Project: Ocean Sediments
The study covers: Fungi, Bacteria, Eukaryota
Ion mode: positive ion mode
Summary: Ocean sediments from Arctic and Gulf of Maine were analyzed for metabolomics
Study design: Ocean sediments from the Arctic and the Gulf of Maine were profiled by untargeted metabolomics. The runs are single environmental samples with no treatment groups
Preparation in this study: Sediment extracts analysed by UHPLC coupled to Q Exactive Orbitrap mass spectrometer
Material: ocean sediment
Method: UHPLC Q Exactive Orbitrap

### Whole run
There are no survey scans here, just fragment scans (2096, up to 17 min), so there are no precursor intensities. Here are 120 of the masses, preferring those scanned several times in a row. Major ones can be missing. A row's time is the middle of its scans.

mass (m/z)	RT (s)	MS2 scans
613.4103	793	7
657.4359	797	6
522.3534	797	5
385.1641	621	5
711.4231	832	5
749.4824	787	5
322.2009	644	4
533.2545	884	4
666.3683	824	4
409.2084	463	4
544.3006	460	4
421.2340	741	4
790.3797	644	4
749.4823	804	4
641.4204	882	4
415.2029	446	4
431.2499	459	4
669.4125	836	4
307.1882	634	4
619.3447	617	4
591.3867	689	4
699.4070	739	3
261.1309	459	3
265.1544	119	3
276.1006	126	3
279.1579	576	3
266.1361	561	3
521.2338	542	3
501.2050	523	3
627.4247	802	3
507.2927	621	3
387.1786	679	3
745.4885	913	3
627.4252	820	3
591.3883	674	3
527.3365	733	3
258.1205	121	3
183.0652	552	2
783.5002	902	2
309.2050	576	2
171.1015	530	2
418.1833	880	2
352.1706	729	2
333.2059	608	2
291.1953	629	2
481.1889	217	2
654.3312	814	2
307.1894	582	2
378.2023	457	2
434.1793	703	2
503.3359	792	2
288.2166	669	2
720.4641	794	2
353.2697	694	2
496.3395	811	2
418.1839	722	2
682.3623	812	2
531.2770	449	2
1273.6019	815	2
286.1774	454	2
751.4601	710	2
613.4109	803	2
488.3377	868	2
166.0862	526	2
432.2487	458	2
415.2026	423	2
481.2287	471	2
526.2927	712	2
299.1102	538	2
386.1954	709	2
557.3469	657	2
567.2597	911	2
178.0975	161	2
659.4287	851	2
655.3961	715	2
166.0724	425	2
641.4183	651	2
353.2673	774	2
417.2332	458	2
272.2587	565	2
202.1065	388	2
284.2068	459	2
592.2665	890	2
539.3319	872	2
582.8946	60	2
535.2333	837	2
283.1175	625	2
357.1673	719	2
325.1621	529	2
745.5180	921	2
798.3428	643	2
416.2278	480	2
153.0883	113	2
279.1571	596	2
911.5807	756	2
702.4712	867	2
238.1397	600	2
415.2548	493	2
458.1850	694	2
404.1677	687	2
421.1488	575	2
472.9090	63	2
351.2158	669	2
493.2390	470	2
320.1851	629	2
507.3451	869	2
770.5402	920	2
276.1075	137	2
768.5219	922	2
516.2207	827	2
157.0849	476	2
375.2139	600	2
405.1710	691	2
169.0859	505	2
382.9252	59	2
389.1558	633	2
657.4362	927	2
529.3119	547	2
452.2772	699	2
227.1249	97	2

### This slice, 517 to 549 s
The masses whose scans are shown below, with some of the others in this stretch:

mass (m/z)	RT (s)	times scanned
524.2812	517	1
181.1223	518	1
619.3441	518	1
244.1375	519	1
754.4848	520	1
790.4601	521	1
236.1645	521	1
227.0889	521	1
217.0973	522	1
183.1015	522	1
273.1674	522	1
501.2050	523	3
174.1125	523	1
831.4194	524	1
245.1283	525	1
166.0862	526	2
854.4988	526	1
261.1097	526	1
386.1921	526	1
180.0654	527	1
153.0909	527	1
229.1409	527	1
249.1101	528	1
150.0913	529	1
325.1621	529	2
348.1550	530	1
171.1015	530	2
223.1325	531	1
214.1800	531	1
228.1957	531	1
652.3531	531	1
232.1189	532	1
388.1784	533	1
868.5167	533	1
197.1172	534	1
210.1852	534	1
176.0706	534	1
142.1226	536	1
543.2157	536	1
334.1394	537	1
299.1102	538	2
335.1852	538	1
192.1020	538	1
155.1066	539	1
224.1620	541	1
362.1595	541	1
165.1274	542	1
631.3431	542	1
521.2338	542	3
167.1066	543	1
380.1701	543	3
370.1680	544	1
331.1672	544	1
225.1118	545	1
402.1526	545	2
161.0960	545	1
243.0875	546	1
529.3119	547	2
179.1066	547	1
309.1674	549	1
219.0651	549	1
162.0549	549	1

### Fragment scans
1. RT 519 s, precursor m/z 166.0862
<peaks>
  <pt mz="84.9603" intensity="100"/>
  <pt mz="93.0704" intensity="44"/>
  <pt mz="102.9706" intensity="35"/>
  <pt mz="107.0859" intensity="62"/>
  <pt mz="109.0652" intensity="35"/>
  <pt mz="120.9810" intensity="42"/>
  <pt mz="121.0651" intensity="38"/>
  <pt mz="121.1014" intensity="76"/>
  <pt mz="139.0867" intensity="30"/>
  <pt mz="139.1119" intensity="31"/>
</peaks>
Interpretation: Ion formula C9H12NO2+; adduct and structure open. Much of the strong signal is not assigned to this ion.

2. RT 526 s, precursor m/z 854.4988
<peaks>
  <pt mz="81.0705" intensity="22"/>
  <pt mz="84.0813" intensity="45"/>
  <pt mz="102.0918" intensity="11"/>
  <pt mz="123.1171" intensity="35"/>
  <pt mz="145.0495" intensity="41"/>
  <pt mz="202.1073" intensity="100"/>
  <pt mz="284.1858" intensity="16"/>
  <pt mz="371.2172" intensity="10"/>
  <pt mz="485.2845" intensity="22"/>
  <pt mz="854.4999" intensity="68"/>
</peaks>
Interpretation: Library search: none. No confident formula. Fragments with one fitting formula: 123.1171 C9H15+, 102.0918 C5H12NO+, 84.0813 C5H10N+, 81.0705 C6H9+. Often a marker: 84.0813 (lysine or pipecolate immonium); isomers are possible.

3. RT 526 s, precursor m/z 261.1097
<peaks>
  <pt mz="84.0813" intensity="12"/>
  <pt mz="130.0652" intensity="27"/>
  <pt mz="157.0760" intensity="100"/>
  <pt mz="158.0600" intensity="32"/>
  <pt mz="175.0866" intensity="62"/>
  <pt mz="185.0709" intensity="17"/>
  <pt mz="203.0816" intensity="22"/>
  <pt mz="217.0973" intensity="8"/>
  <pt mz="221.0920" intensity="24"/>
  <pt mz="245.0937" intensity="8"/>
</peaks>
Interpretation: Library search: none. No confident formula. Fragments with one fitting formula: 157.0760 C10H9N2+, 130.0652 C9H8N+, 84.0813 C5H10N+. Often a marker: 130.0652 (indole methylene); isomers are possible.

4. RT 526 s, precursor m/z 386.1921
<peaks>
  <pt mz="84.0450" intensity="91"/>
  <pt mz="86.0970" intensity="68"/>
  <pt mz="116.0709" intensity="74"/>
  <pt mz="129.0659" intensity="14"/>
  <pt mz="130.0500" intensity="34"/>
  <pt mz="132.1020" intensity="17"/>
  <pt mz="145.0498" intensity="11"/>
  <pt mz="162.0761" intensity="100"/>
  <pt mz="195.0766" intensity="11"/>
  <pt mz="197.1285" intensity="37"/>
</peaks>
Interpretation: Likely formula C17H27N3O7 ([M+H]+, ion C17H28N3O7+).
Annotated peaks: m/z 197.1285 C10H17N2O2+ | m/z 195.0766 C9H11N2O3+ | m/z 162.0761 C6H12NO4+ | m/z 145.0498 C6H9O4+ | m/z 132.1020 C6H14NO2+ | m/z 130.0500 C5H8NO3+ | m/z 129.0659 C5H9N2O2+ | m/z 116.0709 C5H10NO2+ | m/z 86.0970 C5H12N+ | m/z 84.0450 C4H6NO+

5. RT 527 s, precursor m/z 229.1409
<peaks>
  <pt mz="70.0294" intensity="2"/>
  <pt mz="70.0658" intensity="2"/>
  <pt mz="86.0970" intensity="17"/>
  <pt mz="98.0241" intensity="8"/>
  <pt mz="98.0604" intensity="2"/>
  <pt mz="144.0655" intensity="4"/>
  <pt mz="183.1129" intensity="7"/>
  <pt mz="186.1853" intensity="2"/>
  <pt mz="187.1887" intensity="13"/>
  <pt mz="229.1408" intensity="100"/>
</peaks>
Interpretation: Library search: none. No confident formula.

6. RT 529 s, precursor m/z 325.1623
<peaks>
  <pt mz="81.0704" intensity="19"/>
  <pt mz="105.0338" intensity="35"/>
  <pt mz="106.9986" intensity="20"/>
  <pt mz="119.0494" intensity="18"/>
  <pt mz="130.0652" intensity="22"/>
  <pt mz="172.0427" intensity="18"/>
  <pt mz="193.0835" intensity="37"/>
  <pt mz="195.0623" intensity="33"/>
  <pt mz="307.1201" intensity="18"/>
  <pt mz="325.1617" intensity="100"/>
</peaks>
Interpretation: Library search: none. No confident formula. Fragments with one fitting formula: 130.0652 C9H8N+, 81.0704 C6H9+. Often a marker: 130.0652 (indole methylene); isomers are possible.

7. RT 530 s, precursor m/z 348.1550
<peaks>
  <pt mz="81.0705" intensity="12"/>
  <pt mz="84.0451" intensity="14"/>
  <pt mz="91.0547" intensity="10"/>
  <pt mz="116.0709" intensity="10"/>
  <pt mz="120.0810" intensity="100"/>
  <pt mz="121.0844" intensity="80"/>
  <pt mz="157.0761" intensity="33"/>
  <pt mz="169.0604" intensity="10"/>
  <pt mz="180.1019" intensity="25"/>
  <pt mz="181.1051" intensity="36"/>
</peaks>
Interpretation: Ion formula probably C17H22N3O5+.
Annotated peaks: m/z 180.1019 C10H14NO2+ | m/z 169.0604 C7H9N2O3+ | m/z 157.0761 C10H9N2+ | m/z 120.0810 C8H10N+ | m/z 116.0709 C5H10NO2+ | m/z 91.0547 C7H7+ | m/z 84.0451 C4H6NO+ | m/z 81.0705 C6H9+

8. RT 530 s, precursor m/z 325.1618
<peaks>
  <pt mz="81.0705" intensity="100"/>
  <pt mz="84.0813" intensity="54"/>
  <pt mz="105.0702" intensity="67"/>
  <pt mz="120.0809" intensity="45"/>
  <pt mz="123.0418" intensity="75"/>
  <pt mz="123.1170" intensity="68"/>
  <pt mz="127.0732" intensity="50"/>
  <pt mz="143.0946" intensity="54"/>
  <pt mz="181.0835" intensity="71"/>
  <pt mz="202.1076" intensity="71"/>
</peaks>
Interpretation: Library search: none. No confident formula. Fragments with one fitting formula: 123.1170 C9H15+, 120.0809 C8H10N+, 105.0702 C8H9+, 84.0813 C5H10N+, 81.0705 C6H9+. Often a marker: 120.0809 (phenylalanine immonium), 84.0813 (lysine or pipecolate immonium); isomers are possible.

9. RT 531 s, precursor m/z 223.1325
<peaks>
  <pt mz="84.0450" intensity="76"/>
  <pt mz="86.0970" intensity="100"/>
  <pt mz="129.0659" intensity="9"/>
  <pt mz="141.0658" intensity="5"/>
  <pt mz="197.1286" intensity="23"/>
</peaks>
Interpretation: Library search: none. No confident formula. Fragments with one fitting formula: 86.0970 C5H12N+. Often a marker: 86.0970 (leucine or isoleucine immonium); isomers are possible.

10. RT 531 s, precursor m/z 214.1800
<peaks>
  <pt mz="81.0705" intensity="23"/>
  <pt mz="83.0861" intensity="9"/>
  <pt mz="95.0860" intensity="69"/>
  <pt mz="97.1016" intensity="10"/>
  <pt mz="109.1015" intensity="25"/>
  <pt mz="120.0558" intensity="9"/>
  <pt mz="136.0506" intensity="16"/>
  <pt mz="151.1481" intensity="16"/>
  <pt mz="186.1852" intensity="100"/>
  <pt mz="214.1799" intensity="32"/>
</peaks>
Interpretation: Ion formula C12H24NO2+; adduct and structure open.
Annotated peaks: m/z 214.1799 C12H24NO2+ (precursor) | m/z 186.1852 C11H24NO+ (loss of CO) | m/z 151.1481 C11H19+ (loss of CH5NO2) | m/z 109.1015 C8H13+ | m/z 97.1016 C7H13+ | m/z 95.0860 C7H11+ | m/z 83.0861 C6H11+ | m/z 81.0705 C6H9+

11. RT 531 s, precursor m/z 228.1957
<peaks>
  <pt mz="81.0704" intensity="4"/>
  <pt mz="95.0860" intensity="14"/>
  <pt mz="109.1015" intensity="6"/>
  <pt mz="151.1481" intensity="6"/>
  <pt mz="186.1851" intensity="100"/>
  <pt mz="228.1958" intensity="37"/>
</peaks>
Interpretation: Likely formula C13H25NO2 ([M+H]+, ion C13H26NO2+).
Annotated peaks: m/z 228.1958 C13H26NO2+ (precursor) | m/z 186.1851 C11H24NO+ (loss of C2H2O) | m/z 151.1481 C11H19+ (loss of C2H7NO2) | m/z 109.1015 C8H13+ | m/z 95.0860 C7H11+ | m/z 81.0704 C6H9+
Candidates for C13H25NO2 [M+H]+, with the chance of each: N-(9-methyl-8-oxodecyl)acetamide, CC(=O)NCCCCCCCC(=O)C(C)C: 14% | N-(10-oxoundecyl)acetamide, CC(=O)CCCCCCCCCNC(C)=O: 13% | CCCC(O)CC1CCCC(CC(C)=O)N1: 12% | N-(8-oxoundecyl)acetamide, CCCC(=O)CCCCCCCNC(C)=O: 4% | something else: 57%

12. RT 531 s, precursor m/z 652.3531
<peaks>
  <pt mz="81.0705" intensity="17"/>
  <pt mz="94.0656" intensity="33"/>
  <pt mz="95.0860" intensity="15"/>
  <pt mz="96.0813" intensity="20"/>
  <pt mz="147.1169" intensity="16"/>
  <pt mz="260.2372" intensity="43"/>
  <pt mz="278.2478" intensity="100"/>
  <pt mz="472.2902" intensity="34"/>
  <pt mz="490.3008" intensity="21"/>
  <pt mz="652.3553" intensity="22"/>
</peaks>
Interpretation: C30H54NO14+ fits the precursor's mass; [M+H]+ of C30H53NO14. Structure not assigned.
Annotated peaks: m/z 652.3553 C30H54NO14+ (precursor) | m/z 490.3008 C24H44NO9+ | m/z 472.2902 C24H42NO8+ | m/z 278.2478 C18H32NO+ | m/z 260.2372 C18H30N+ | m/z 147.1169 C11H15+ | m/z 96.0813 C6H10N+ | m/z 95.0860 C7H11+ | m/z 94.0656 C6H8N+ | m/z 81.0705 C6H9+

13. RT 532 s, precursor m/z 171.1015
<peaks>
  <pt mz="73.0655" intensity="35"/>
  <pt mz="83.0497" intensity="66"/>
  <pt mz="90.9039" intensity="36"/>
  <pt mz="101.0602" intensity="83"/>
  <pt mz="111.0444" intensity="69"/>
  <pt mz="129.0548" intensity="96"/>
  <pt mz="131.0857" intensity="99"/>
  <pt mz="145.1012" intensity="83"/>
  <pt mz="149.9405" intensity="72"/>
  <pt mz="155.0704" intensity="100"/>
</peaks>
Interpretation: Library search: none. No confident formula. Precursor loses C3H6 to 129.0548. Fragments with one fitting formula: 155.0704 C8H11O3+, 129.0548 C6H9O3+, 111.0444 C6H7O2+, 101.0602 C5H9O2+, 83.0497 C5H7O+.

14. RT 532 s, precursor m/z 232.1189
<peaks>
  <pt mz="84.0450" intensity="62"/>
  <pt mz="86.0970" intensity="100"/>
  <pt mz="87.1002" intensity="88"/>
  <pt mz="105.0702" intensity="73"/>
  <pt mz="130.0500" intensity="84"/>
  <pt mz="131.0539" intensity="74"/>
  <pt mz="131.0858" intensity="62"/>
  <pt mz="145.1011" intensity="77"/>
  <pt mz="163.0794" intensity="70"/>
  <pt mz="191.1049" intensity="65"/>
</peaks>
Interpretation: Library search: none. No confident formula. Fragments with one fitting formula: 130.0500 C5H8NO3+, 86.0970 C5H12N+, 84.0450 C4H6NO+. Often a marker: 86.0970 (leucine or isoleucine immonium), 84.0450 (glutamate or glutamine fragment); isomers are possible.

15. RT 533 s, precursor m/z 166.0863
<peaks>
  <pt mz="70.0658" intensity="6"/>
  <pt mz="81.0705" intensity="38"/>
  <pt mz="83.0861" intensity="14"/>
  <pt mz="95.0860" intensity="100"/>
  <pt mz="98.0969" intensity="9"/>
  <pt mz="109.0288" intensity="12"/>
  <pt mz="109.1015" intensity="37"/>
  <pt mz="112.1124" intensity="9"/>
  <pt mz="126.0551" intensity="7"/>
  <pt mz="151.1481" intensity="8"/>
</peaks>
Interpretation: Ion formula C9H12NO2+; adduct and structure open.
Annotated peaks: m/z 126.0551 C6H8NO2+ (loss of C3H4) | m/z 109.0288 C6H5O2+ (loss of C3H7N) | m/z 95.0860 C7H11+ (loss of C2HNO2) | m/z 83.0861 C6H11+ (loss of C3HNO2) | m/z 81.0705 C6H9+ (loss of C3H3NO2) | m/z 70.0658 C4H8N+ (loss of C5H4O2)

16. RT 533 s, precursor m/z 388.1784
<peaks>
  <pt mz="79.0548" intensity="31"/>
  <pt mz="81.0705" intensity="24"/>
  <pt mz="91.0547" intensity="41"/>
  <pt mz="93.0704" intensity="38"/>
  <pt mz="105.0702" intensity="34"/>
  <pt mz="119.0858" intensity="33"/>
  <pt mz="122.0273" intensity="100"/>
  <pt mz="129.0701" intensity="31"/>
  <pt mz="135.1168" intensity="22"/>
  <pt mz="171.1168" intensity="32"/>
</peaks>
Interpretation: Ion formula probably C18H30NO6S+.
Annotated peaks: m/z 171.1168 C13H15+ | m/z 135.1168 C10H15+ | m/z 129.0701 C10H9+ | m/z 122.0273 C3H8NO2S+ | m/z 119.0858 C9H11+ | m/z 105.0702 C8H9+ | m/z 93.0704 C7H9+ | m/z 91.0547 C7H7+ | m/z 81.0705 C6H9+ | m/z 79.0548 C6H7+

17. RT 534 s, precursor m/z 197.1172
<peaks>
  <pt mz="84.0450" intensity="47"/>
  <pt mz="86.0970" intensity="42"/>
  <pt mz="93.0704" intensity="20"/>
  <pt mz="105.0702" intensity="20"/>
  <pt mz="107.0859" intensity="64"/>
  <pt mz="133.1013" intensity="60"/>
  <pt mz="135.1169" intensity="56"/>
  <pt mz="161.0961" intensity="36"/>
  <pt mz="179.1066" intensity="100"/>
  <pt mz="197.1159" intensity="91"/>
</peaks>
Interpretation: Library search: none. No confident formula. Precursor loses H2O to 179.1066, 2 H2O to 161.0961, CH2O2 + H2O to 133.1013. Fragments with one fitting formula: 135.1169 C10H15+, 133.1013 C10H13+, 107.0859 C8H11+, 105.0702 C8H9+, 93.0704 C7H9+, 86.0970 C5H12N+. Often a marker: 86.0970 (leucine or isoleucine immonium); isomers are possible.

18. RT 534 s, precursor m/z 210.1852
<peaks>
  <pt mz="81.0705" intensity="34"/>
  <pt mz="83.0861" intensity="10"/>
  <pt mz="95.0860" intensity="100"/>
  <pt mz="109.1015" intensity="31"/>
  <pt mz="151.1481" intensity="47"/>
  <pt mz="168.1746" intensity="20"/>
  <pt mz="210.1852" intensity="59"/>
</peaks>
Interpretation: Appears at about the same time as scan 11, and the two masses fit one molecule, C13H25NO2, as [M+H]+ there and [M+H-H2O]+ here. So this ion is probably C13H24NO+.
Annotated peaks: m/z 210.1852 C13H24NO+ (precursor) | m/z 168.1746 C11H22N+ (loss of C2H2O) | m/z 151.1481 C11H19+ (loss of C2H5NO) | m/z 109.1015 C8H13+ | m/z 95.0860 C7H11+ | m/z 83.0861 C6H11+ | m/z 81.0705 C6H9+
Candidates for C13H23NO [M+H]+, with the chance of each: N-[(2E,4E)-undeca-2,4-dienyl]acetamide, CCCCCCC=CC=CCNC(C)=O: 12% | something else: 88%

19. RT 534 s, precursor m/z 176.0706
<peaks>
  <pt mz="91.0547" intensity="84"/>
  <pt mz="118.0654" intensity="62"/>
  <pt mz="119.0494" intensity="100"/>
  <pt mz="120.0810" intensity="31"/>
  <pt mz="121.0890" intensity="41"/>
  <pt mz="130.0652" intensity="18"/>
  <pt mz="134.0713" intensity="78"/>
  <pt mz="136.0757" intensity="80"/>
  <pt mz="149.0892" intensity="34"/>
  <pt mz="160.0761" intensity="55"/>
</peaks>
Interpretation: Ion formula C10H10NO2+; adduct and structure open.
Annotated peaks: m/z 130.0652 C9H8N+ (loss of CH2O2) | m/z 120.0810 C8H10N+ (loss of C2O2) | m/z 119.0494 C8H7O+ (loss of C2H3NO) | m/z 118.0654 C8H8N+ (loss of C2H2O2) | m/z 91.0547 C7H7+ (loss of C3H3NO2)

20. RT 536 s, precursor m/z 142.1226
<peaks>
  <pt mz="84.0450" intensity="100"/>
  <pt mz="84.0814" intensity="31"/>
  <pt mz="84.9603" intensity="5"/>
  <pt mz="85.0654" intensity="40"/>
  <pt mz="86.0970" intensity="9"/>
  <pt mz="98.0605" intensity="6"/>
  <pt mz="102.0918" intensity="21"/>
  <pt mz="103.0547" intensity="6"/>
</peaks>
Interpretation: Ion formula C8H16NO+; adduct and structure open.
Annotated peaks: m/z 102.0918 C5H12NO+ (loss of C3H4) | m/z 98.0605 C5H8NO+ (loss of C3H8) | m/z 86.0970 C5H12N+ (loss of C3H4O) | m/z 85.0654 C5H9O+ (loss of C3H7N) | m/z 84.0814 C5H10N+ (loss of C3H6O) | m/z 84.0450 C4H6NO+ (loss of C4H10)

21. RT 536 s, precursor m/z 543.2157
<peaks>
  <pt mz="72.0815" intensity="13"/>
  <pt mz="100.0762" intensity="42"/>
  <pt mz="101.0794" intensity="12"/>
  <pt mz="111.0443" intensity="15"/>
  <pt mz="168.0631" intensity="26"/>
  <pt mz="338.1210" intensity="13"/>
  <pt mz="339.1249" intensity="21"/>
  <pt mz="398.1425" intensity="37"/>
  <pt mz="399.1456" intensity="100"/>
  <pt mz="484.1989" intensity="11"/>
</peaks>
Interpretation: Likely formula C22H36N2O12 ([M+Na]+, ion C22H36N2NaO12+). This ion alone may not settle the call.
Annotated peaks: m/z 398.1425 C16H25NNaO9+ | m/z 338.1210 C14H21NNaO7+ | m/z 168.0631 C6H11NNaO3+ | m/z 111.0443 C6H7O2+ | m/z 100.0762 C5H10NO+ | m/z 72.0815 C4H10N+

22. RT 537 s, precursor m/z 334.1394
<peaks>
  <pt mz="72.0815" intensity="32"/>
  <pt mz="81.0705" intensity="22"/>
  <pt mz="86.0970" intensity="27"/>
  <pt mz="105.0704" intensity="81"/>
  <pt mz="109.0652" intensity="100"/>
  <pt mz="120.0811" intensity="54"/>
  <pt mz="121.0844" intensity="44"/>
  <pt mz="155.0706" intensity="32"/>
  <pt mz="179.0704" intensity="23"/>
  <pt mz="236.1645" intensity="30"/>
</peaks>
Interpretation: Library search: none. Candidate ion formulas, none certain: C16H20N3O5+ 0.60. If right, neutral C16H19N3O5, [M+H]+. Under C16H20N3O5+: fragment formulas: 179.0704 C10H11O3+, 155.0706 C8H11O3+, 120.0811 C8H10N+, 109.0652 C7H9O+, 105.0704 C8H9+, 86.0970 C5H12N+, 81.0705 C6H9+, 72.0815 C4H10N+.

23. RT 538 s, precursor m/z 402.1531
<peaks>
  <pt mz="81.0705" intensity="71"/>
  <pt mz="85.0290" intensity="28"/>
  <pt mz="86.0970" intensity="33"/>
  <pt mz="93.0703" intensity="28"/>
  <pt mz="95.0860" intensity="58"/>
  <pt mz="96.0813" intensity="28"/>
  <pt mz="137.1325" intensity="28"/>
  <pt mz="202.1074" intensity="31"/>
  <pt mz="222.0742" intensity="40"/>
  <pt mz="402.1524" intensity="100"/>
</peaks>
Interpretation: Ion formula probably C19H25NNaO7+. This ion alone may not settle the call.
Annotated peaks: m/z 402.1524 C19H25NNaO7+ (precursor) | m/z 222.0742 C9H13NNaO4+ | m/z 202.1074 C9H16NO4+ | m/z 137.1325 C10H17+ | m/z 96.0813 C6H10N+ | m/z 95.0860 C7H11+ | m/z 93.0703 C7H9+ | m/z 86.0970 C5H12N+ | m/z 85.0290 C4H5O2+ | m/z 81.0705 C6H9+

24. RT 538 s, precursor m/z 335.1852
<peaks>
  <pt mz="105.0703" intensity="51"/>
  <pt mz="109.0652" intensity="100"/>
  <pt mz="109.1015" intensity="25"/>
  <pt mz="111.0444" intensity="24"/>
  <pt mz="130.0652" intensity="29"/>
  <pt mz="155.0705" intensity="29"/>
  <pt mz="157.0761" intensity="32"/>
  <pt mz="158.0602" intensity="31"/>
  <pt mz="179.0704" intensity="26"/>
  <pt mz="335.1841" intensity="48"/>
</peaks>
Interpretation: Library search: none. No confident formula. Fragments with one fitting formula: 157.0761 C10H9N2+, 155.0705 C8H11O3+, 130.0652 C9H8N+, 111.0444 C6H7O2+, 109.1015 C8H13+, 109.0652 C7H9O+, 105.0703 C8H9+. Often a marker: 130.0652 (indole methylene); isomers are possible.

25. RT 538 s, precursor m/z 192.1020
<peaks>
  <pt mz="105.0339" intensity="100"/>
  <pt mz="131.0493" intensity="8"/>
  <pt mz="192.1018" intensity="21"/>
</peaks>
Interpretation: Ion formula C11H14NO2+; adduct and structure open.
Annotated peaks: m/z 192.1018 C11H14NO2+ (precursor) | m/z 131.0493 C9H7O+ (loss of C2H7NO) | m/z 105.0339 C7H5O+ (loss of C4H9NO)

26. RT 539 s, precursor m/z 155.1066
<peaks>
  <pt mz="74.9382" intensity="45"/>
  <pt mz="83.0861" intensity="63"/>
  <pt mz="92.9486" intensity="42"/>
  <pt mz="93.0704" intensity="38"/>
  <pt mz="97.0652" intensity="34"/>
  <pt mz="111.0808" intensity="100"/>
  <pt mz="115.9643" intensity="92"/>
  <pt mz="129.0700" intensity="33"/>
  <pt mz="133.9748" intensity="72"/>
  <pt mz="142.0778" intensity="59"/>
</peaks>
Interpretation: Likely formula C9H14O2 ([M+H]+, ion C9H15O2+). Much of the strong signal is not assigned to this ion.

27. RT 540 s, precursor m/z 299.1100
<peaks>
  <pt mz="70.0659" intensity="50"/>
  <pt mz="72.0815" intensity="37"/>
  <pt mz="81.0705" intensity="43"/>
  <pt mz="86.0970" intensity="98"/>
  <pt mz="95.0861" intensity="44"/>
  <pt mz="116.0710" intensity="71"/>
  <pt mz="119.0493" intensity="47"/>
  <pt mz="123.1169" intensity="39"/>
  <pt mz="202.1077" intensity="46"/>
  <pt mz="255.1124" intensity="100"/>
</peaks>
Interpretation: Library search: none. No confident formula. Fragments with one fitting formula: 116.0710 C5H10NO2+, 95.0861 C7H11+, 86.0970 C5H12N+, 81.0705 C6H9+. Often a marker: 86.0970 (leucine or isoleucine immonium); isomers are possible.

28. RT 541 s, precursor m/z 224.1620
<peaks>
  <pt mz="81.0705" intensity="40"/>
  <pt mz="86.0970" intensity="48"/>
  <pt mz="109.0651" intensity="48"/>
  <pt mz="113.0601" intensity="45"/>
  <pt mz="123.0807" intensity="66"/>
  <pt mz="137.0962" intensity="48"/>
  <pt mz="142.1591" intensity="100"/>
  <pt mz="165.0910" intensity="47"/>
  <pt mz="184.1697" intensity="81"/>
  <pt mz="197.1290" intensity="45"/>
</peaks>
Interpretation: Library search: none. No confident formula. Fragments with one fitting formula: 142.1591 C9H20N+, 86.0970 C5H12N+. Often a marker: 86.0970 (leucine or isoleucine immonium); isomers are possible.

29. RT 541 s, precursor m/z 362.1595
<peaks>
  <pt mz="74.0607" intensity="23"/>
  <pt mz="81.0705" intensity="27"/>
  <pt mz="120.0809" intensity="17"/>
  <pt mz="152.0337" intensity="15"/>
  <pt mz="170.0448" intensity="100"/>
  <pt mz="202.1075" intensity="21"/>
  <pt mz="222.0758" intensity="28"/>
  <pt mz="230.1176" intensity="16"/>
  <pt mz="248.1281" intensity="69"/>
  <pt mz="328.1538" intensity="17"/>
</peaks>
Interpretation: Ion formula C19H24NO6+; adduct and structure open.
Annotated peaks: m/z 248.1281 C14H18NO3+ | m/z 230.1176 C14H16NO2+ | m/z 222.0758 C11H12NO4+ | m/z 202.1075 C9H16NO4+ | m/z 170.0448 C7H8NO4+ | m/z 152.0337 C7H6NO3+ | m/z 120.0809 C8H10N+ | m/z 81.0705 C6H9+ | m/z 74.0607 C3H8NO+

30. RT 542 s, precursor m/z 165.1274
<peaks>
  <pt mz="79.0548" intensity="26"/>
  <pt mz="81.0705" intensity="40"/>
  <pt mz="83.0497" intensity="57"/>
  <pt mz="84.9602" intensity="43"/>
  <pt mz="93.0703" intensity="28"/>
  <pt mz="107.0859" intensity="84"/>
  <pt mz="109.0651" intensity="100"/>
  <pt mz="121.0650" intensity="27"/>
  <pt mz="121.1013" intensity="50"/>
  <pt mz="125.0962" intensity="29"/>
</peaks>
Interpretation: Ion formula C11H17O+; adduct and structure open.
Annotated peaks: m/z 125.0962 C8H13O+ (loss of C3H4) | m/z 121.1013 C9H13+ (loss of C2H4O) | m/z 121.0650 C8H9O+ (loss of C3H8) | m/z 109.0651 C7H9O+ (loss of C4H8) | m/z 107.0859 C8H11+ (loss of C3H6O) | m/z 93.0703 C7H9+ (loss of C4H8O) | m/z 83.0497 C5H7O+ (loss of C6H10) | m/z 81.0705 C6H9+ (loss of C5H8O) | m/z 79.0548 C6H7+ (loss of C5H10O)

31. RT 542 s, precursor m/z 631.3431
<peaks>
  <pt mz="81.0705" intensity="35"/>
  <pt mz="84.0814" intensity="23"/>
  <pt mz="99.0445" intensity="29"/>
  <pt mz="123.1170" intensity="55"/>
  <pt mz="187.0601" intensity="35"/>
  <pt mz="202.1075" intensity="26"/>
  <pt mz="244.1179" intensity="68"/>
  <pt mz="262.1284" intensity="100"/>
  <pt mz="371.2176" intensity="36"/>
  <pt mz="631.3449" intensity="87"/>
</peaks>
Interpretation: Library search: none. Candidate ion formulas, none certain: C30H51N2O12+ 0.39. Fragments with one fitting formula: 123.1170 C9H15+, 99.0445 C5H7O2+, 84.0814 C5H10N+, 81.0705 C6H9+. Often a marker: 84.0814 (lysine or pipecolate immonium); isomers are possible.

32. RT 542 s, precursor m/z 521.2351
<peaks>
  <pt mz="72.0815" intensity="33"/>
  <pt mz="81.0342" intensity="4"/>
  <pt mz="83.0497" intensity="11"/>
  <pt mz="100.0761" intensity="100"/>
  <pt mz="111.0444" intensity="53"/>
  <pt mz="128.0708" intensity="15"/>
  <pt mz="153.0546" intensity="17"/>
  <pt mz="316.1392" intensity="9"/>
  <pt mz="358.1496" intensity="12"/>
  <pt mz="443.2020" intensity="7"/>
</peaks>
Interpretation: Likely formula C22H36N2O12 ([M+H]+, ion C22H37N2O12+). Class: Carboxylic acids and derivatives.
Annotated peaks: m/z 358.1496 C16H24NO8+ | m/z 316.1392 C14H22NO7+ | m/z 153.0546 C8H9O3+ | m/z 128.0708 C6H10NO2+ | m/z 111.0444 C6H7O2+ | m/z 100.0761 C5H10NO+ | m/z 83.0497 C5H7O+ | m/z 81.0342 C5H5O+ | m/z 72.0815 C4H10N+

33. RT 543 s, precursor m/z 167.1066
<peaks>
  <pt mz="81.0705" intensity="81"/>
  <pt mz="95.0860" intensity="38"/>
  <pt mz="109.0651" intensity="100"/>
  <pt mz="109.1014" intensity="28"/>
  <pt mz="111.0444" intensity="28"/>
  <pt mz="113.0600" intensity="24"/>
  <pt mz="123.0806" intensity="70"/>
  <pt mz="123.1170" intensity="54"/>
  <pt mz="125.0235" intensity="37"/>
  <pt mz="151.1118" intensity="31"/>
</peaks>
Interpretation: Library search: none. No confident formula. Precursor loses CO2 to 123.1170, C4H8 to 111.0444. Fragments with one fitting formula: 151.1118 C10H15O+, 123.1170 C9H15+, 123.0806 C8H11O+, 113.0600 C6H9O2+, 111.0444 C6H7O2+, 109.1014 C8H13+, 109.0651 C7H9O+, 95.0860 C7H11+, 81.0705 C6H9+.

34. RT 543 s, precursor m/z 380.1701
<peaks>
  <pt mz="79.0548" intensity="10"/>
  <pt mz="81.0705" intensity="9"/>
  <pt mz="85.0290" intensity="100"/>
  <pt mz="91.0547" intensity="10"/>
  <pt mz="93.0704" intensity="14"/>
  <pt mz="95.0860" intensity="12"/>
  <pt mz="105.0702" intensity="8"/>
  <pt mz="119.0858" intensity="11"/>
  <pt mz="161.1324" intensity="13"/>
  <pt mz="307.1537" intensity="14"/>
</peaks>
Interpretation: Ion formula C19H26NO7+; adduct and structure open.
Annotated peaks: m/z 307.1537 C17H23O5+ (loss of C2H3NO2) | m/z 161.1324 C12H17+ | m/z 119.0858 C9H11+ | m/z 105.0702 C8H9+ | m/z 95.0860 C7H11+ | m/z 93.0704 C7H9+ | m/z 91.0547 C7H7+ | m/z 85.0290 C4H5O2+ | m/z 81.0705 C6H9+ | m/z 79.0548 C6H7+

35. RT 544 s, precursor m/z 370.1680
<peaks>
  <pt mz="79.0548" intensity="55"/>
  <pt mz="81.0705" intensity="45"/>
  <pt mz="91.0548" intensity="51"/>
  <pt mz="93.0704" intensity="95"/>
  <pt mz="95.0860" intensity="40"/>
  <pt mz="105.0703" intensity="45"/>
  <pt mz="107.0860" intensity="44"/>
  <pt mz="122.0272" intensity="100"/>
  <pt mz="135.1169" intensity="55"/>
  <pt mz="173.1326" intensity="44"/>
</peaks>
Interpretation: Ion formula probably C18H28NO5S+.
Annotated peaks: m/z 173.1326 C13H17+ | m/z 135.1169 C10H15+ | m/z 122.0272 C3H8NO2S+ | m/z 107.0860 C8H11+ | m/z 105.0703 C8H9+ | m/z 95.0860 C7H11+ | m/z 93.0704 C7H9+ | m/z 91.0548 C7H7+ | m/z 81.0705 C6H9+ | m/z 79.0548 C6H7+

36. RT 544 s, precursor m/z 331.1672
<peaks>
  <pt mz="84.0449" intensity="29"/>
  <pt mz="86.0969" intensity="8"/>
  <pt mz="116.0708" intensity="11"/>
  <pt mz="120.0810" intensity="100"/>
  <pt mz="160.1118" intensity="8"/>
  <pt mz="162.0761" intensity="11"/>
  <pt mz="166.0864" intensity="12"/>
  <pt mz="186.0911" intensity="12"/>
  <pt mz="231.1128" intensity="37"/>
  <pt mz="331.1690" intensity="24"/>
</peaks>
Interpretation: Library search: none. No confident formula. Fragments with one fitting formula: 120.0810 C8H10N+, 116.0708 C5H10NO2+, 86.0969 C5H12N+, 84.0449 C4H6NO+. Often a marker: 120.0810 (phenylalanine immonium), 84.0449 (glutamate or glutamine fragment); isomers are possible.

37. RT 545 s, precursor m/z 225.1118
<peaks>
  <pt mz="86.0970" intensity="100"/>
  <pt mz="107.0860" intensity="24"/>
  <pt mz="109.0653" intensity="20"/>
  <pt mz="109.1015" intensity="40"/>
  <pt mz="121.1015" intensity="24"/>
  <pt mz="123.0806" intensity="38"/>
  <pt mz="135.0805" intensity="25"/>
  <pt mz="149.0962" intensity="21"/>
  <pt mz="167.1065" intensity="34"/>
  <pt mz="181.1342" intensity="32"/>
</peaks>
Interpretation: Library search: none. No confident formula. Fragments with one fitting formula: 149.0962 C10H13O+, 135.0805 C9H11O+, 123.0806 C8H11O+, 121.1015 C9H13+, 109.1015 C8H13+, 109.0653 C7H9O+, 107.0860 C8H11+, 86.0970 C5H12N+. Often a marker: 86.0970 (leucine or isoleucine immonium); isomers are possible.

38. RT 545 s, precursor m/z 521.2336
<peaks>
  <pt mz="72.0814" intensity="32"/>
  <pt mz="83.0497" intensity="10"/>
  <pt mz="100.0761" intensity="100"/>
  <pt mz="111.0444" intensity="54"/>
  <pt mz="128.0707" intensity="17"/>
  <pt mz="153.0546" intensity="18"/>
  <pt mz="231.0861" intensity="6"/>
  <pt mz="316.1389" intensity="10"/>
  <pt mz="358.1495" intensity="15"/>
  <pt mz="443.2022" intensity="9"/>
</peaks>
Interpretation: Likely formula C22H36N2O12 ([M+H]+, ion C22H37N2O12+). Class: Carboxylic acids and derivatives.
Annotated peaks: m/z 443.2022 C20H31N2O9+ (loss of C2H6O3) | m/z 358.1495 C16H24NO8+ | m/z 316.1389 C14H22NO7+ | m/z 231.0861 C10H15O6+ | m/z 153.0546 C8H9O3+ | m/z 128.0707 C6H10NO2+ | m/z 111.0444 C6H7O2+ | m/z 100.0761 C5H10NO+ | m/z 83.0497 C5H7O+ | m/z 72.0814 C4H10N+

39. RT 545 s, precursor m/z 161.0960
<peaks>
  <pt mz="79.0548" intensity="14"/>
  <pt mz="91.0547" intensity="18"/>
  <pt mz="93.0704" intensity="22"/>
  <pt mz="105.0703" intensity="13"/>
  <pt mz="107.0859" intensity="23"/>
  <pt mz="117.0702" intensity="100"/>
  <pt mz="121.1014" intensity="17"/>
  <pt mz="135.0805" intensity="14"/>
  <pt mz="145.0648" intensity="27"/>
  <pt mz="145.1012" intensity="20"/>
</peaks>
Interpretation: Level 4: C11H13O+.
Annotated peaks: m/z 145.0648 C10H9O+ (loss of CH4) | m/z 135.0805 C9H11O+ (loss of C2H2) | m/z 117.0702 C9H9+ (loss of C2H4O) | m/z 107.0859 C8H11+ (loss of C3H2O) | m/z 105.0703 C8H9+ (loss of C3H4O) | m/z 93.0704 C7H9+ (loss of C4H4O) | m/z 91.0547 C7H7+ (loss of C4H6O) | m/z 79.0548 C6H7+ (loss of C5H6O)

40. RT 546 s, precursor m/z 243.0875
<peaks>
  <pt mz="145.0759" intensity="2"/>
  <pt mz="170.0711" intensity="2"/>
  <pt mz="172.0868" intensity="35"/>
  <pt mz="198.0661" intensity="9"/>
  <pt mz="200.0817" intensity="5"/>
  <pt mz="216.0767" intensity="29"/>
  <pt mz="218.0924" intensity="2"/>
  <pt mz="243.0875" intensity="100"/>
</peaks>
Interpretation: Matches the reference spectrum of lumichrome. Formula C12H10N4O2, ion [M+H]+, structure Cc1cc2nc3[nH]c(=O)[nH]c(=O)c3nc2cc1C. Stereochemistry is not determined.
Annotated peaks: m/z 243.0875 C12H11N4O2+ (precursor) | m/z 216.0767 C11H10N3O2+ (loss of HCN) | m/z 200.0817 C11H10N3O+ (loss of HNCO) | m/z 198.0661 C11H8N3O+ (loss of CH3NO) | m/z 172.0868 C10H10N3+ (loss of C2HNO2) | m/z 170.0711 C10H8N3+ (loss of C2H3NO2) | m/z 145.0759 C9H9N2+ (loss of C3H2N2O2)

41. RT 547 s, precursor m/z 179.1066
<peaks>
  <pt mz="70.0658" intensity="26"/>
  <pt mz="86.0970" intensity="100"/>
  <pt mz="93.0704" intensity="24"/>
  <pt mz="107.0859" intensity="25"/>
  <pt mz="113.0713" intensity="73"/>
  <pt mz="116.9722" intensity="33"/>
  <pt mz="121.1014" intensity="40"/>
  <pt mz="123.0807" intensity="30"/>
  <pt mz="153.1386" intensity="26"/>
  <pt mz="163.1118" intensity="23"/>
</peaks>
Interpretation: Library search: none. No confident formula. Fragments with one fitting formula: 163.1118 C11H15O+, 123.0807 C8H11O+, 121.1014 C9H13+, 113.0713 C5H9N2O+, 107.0859 C8H11+, 93.0704 C7H9+, 86.0970 C5H12N+. Often a marker: 86.0970 (leucine or isoleucine immonium); isomers are possible.

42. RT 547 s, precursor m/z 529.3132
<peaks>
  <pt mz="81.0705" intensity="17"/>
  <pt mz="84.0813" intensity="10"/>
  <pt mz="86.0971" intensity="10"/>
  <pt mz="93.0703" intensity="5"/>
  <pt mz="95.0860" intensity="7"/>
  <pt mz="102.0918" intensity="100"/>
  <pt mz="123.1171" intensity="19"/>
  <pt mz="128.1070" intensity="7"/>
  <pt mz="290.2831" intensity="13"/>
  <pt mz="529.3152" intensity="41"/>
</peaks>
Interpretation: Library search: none. No confident formula. Fragments with one fitting formula: 128.1070 C7H14NO+, 123.1171 C9H15+, 102.0918 C5H12NO+, 95.0860 C7H11+, 93.0703 C7H9+, 86.0971 C5H12N+, 84.0813 C5H10N+, 81.0705 C6H9+.

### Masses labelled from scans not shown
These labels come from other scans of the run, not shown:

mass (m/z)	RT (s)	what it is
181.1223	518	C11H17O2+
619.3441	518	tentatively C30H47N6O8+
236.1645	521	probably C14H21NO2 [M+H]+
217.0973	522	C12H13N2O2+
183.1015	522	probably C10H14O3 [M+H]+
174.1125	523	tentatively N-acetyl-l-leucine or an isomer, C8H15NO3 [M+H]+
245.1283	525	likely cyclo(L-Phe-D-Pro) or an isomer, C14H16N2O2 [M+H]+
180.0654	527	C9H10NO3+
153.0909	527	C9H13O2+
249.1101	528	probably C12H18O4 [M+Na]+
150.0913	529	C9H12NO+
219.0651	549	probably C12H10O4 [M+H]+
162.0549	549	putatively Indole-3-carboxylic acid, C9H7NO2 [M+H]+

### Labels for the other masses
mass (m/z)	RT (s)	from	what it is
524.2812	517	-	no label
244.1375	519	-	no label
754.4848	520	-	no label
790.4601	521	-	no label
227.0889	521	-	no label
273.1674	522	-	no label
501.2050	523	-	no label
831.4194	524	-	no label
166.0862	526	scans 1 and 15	probably C9H12NO2+ (the spectrum may be mixed)
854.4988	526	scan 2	no label
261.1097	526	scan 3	no label
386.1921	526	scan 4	probably C17H27N3O7 [M+H]+
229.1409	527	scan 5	no label
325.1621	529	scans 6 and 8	no label
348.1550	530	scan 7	tentatively C17H22N3O5+
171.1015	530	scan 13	no label
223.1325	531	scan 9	no label
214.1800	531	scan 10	C12H24NO2+
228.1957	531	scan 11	probably C13H25NO2 [M+H]+
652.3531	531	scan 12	probably C30H53NO14 [M+H]+
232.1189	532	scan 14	no label
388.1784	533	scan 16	tentatively C18H30NO6S+
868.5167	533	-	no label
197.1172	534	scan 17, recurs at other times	no label (perhaps background, or a peak's tail)
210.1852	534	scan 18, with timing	probably [M+H-H2O]+ of the molecule that gives 228.1957 (C13H25NO2)
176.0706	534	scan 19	C10H10NO2+
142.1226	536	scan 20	C8H16NO+
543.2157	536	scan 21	probably C22H36N2O12 [M+Na]+
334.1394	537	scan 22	no label
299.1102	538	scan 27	no label
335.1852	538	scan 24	no label
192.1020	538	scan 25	C11H14NO2+
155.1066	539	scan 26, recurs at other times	probably C9H14O2 [M+H]+ (the spectrum may be mixed) (perhaps background, or a peak's tail)
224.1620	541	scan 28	no label
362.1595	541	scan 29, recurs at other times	C19H24NO6+ (perhaps background, or a peak's tail)
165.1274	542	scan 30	C11H17O+
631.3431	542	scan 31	no label
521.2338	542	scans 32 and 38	probably C22H36N2O12 [M+H]+
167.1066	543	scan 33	no label
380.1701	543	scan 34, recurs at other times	C19H26NO7+ (perhaps background, or a peak's tail)
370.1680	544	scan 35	tentatively C18H28NO5S+
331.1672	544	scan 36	no label
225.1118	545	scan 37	no label
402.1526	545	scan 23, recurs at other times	tentatively C19H25NNaO7+ (perhaps background, or a peak's tail)
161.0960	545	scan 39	C11H13O+
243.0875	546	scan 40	putatively lumichrome, C12H10N4O2 [M+H]+
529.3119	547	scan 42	no label
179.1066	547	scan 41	no label
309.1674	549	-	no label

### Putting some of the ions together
- At 531 s, 2 masses probably come from one molecule, C13H25NO2: 228.1957 [M+H]+ and 210.1852 [M+H-H2O]+.